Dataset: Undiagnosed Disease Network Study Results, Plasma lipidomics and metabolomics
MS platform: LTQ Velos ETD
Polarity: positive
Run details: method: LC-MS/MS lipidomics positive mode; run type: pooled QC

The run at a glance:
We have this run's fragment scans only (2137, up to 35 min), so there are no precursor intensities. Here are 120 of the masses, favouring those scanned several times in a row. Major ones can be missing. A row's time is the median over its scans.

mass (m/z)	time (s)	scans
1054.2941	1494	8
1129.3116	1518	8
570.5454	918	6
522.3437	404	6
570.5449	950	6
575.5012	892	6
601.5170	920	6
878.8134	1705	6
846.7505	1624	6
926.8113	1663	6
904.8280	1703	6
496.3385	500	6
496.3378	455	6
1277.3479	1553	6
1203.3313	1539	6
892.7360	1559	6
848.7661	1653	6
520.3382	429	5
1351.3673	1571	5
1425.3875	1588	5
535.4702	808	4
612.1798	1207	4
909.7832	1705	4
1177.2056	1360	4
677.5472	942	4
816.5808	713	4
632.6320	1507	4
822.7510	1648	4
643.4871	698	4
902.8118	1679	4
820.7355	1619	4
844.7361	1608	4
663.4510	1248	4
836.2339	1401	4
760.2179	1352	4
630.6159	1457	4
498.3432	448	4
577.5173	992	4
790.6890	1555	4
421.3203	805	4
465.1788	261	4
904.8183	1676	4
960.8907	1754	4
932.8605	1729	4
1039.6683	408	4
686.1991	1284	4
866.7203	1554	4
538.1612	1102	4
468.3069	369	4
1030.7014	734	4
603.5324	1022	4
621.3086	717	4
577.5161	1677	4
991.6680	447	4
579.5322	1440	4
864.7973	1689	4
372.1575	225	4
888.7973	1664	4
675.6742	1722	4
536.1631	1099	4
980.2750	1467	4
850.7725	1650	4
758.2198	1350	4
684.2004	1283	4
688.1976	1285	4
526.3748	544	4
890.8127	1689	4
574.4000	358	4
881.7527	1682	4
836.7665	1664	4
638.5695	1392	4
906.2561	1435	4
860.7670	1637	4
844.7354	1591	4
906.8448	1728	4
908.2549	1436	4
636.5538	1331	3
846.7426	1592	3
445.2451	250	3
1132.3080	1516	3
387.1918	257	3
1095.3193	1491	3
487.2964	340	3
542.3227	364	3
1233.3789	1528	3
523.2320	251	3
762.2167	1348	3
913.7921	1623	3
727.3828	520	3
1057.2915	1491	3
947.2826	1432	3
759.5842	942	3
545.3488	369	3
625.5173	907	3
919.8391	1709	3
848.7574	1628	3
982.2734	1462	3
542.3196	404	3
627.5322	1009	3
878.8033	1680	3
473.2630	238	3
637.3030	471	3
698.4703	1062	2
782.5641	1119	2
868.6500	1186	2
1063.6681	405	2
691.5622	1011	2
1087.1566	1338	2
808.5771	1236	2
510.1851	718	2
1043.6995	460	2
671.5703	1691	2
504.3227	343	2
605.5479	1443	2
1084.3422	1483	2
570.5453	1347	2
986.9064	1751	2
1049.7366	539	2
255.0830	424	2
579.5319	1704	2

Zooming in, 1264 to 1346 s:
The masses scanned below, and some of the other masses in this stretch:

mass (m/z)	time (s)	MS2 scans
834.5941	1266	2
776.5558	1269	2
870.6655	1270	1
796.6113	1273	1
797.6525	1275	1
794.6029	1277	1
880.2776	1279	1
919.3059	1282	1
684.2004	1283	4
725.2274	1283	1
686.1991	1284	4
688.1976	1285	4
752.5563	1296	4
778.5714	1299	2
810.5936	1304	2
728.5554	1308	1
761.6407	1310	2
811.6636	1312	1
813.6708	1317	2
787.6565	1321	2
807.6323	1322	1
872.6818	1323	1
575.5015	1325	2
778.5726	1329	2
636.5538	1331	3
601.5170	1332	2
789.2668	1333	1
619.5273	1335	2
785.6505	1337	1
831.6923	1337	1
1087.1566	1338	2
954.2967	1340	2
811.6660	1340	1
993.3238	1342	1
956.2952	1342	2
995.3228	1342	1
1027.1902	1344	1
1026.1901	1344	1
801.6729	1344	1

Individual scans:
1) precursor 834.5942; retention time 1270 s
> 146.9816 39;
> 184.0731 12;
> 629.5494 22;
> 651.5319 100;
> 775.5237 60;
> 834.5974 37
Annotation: Tentative composition C46H86NNaO8P+. Confidence 0.59.
Fragment ions:
- 146.9816 C2H5NaO4P+
- 775.5237 C43H77NaO8P+ (C3H9N lost)
- 834.5974 precursor

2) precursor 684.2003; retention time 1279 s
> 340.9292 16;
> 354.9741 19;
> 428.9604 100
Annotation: Reads as siloxane background ion. This scan alone may not settle the call. Confidence 0.93.

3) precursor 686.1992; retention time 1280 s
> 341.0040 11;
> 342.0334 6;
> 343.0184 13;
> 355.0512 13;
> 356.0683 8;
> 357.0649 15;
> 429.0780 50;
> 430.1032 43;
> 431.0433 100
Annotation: Reads as siloxane background ion. This scan alone may not settle the call. Confidence 0.93.

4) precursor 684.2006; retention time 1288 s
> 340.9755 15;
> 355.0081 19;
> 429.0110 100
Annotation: Reads as siloxane background ion. This scan alone may not settle the call. Confidence 0.93.

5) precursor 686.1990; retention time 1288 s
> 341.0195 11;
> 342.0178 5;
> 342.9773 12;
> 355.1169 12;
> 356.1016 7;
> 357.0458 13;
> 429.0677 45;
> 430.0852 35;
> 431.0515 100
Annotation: Reads as siloxane background ion. This scan alone may not settle the call. Confidence 0.93.

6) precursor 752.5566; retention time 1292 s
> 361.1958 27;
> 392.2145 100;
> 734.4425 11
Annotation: Tentative composition C43H79NO7P+. This scan alone may not settle the call. Confidence 0.72.

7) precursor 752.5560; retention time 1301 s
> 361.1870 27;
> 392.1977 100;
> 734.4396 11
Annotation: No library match. Ranked ion formulas (unconfirmed): C43H79NO7P+, score 0.50.

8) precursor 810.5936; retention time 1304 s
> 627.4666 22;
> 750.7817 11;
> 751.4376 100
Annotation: Tentative composition C46H85NO8P+. This scan alone may not settle the call. Some main peaks are unassigned, so the spectrum may be mixed.

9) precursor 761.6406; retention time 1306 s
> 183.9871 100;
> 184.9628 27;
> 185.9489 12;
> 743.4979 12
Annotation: Tentative composition C43H88N2O6P+. The selected precursor is its M+2 isotope peak.

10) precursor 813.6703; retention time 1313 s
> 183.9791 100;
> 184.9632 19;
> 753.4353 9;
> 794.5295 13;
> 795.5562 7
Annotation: Tentatively the lipid SM 42:3;O2 (C47H91N2O6P, [M+H]+). The selected precursor is its M+2 isotope peak. Confidence 0.59.

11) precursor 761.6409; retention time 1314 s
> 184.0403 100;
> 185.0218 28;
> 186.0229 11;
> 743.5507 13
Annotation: Tentative composition C43H88N2O6P+. The selected precursor is its M+2 isotope peak.

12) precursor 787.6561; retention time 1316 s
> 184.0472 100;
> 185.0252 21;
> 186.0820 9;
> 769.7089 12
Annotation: Tentative composition C45H90N2O6P+. The selected precursor is its M+2 isotope peak.

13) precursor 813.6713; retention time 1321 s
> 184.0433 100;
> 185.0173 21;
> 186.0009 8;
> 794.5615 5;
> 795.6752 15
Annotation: Tentative composition C45H93N2NaO6P+. The selected precursor is its M+2 isotope peak. Confidence 0.51.

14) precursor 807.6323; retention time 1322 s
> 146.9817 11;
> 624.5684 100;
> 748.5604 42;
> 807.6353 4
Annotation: Tentatively the lipid SM 40:2;O2 (C45H89N2O6P, [M+Na]+). Confidence 0.51.
Fragment ions:
- 146.9817 C2H5NaO4P+
- 748.5604 C42H80NNaO6P+ (C3H9N lost)
- 807.6353 precursor

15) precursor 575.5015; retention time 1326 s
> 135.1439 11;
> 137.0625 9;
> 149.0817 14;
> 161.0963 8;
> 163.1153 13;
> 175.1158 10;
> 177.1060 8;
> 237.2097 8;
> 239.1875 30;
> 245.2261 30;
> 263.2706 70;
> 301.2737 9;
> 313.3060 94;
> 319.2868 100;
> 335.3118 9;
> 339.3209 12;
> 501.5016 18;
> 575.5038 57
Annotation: Composition C37H67O4+; not identified further. This scan alone may not settle the call. Some main peaks are unassigned, so the spectrum may be mixed.

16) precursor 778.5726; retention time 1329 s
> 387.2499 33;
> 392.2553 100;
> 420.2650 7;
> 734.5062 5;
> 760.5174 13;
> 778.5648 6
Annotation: Composition C45H81NO7P+; not identified further. Confidence 0.97. Class: Glycerophospholipids. This scan alone may not settle the call.
Fragment ions:
- 387.2499 C17H40O7P+
- 392.2553 C19H39NO5P+
- 420.2650 C24H39NO3P+
- 778.5648 precursor

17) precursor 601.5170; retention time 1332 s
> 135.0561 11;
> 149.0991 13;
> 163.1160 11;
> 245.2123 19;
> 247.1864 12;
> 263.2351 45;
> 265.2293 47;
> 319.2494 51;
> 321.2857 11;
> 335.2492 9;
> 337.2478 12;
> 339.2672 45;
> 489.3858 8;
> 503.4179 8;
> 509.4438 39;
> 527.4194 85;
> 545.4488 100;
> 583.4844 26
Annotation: Tentative composition C39H69O4+. This scan alone may not settle the call. Some main peaks are unassigned, so the spectrum may be mixed.

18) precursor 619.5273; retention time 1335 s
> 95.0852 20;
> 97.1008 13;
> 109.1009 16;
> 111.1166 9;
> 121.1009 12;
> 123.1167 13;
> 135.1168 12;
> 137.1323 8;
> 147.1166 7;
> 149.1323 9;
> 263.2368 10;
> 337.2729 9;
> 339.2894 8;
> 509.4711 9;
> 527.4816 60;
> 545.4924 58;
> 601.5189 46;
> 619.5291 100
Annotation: Ion C39H71O5+, likely [M+H]+ of C39H70O5; structure open. Confidence 0.85.
Fragment ions:
- 95.0852 C7H11+
- 97.1008 C7H13+
- 109.1009 C8H13+
- 111.1166 C8H15+
- 121.1009 C9H13+
- 123.1167 C9H15+
- 135.1168 C10H15+
- 137.1323 C10H17+
- 147.1166 C11H15+
- 149.1323 C11H17+
- 263.2368 C18H31O+
- 337.2729 C21H37O3+
- 339.2894 C21H39O3+
- 509.4711 C36H61O+
- 527.4816 C36H63O2+ (C3H8O3 lost)
- 545.4924 C36H65O3+ (C3H6O2 lost)
- 601.5189 C39H69O4+ (H2O lost)
- 619.5291 precursor

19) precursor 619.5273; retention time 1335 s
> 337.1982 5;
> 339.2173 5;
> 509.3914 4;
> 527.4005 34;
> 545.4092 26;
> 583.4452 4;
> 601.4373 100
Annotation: Composition C39H71O5+; not identified further. This scan alone may not settle the call. Some main peaks are unassigned, so the spectrum may be mixed.

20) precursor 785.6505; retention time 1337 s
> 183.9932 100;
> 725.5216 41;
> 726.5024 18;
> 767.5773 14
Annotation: Tentative composition C45H90N2O6P+. This scan alone may not settle the call.

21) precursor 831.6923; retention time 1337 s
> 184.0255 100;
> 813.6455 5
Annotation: Tentative composition C47H96N2O7P+. This scan alone may not settle the call.

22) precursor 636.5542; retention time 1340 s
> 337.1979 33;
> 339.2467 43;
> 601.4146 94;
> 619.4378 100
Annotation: Elutes with scan 18, and together they fit one molecule, C39H70O5, as [M+H]+ there and [M+NH4]+ here. That would make the ion C39H74NO5+.

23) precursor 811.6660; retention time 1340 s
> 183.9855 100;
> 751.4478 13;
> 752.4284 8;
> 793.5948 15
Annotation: Composition C47H92N2O6P+; not identified further. This scan alone may not settle the call. Some main peaks are unassigned, so the spectrum may be mixed.

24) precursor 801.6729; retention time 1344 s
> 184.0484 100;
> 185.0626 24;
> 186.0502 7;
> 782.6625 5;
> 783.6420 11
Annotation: Tentatively the lipid SM 41:2;O2 (C46H91N2O6P, [M+H]+). The selected precursor is its M+2 isotope peak. Confidence 0.64.

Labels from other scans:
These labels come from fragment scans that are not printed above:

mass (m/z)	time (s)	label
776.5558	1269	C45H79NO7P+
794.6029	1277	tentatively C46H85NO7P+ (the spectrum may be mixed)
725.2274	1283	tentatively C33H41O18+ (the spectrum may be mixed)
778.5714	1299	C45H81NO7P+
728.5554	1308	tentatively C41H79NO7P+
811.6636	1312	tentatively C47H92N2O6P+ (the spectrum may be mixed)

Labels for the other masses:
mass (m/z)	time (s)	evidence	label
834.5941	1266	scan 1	tentatively C46H86NNaO8P+
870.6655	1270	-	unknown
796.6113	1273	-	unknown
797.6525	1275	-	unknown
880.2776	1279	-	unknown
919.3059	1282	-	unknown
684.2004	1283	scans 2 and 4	probably a siloxane background ion
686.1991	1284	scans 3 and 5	probably a siloxane background ion
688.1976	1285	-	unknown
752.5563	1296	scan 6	tentatively C43H79NO7P+
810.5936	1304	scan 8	tentatively C46H85NO8P+ (the spectrum may be mixed)
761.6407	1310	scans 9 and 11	perhaps an isotope peak of C43H88N2O6P+
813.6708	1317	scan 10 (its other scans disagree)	perhaps an isotope peak of C47H92N2O6P+
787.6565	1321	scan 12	perhaps an isotope peak of C45H90N2O6P+
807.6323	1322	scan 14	tentatively SM 40:2;O2, C45H89N2O6P [M+Na]+
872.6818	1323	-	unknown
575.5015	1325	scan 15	probably C37H67O4+ (the spectrum may be mixed)
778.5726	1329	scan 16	probably C45H81NO7P+
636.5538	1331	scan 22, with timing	probably [M+NH4]+ of the molecule that gives 619.5273 (C39H70O5)
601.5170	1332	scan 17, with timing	probably [M+H-H2O]+ of the molecule that gives 619.5273 (C39H70O5)
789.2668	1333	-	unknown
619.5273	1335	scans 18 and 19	probably C39H70O5 [M+H]+
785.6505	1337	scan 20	tentatively C45H90N2O6P+
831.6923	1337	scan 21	tentatively C47H96N2O7P+
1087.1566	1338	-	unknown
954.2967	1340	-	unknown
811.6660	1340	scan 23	probably C47H92N2O6P+ (the spectrum may be mixed)
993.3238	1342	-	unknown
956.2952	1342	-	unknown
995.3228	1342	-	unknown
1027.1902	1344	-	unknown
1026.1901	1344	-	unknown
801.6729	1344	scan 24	perhaps an isotope peak of C46H92N2O6P+

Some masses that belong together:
- At 1335 s, 3 masses probably come from one molecule, C39H70O5: 619.5273 [M+H]+, 636.5538 [M+NH4]+ and 601.5170 [M+H-H2O]+.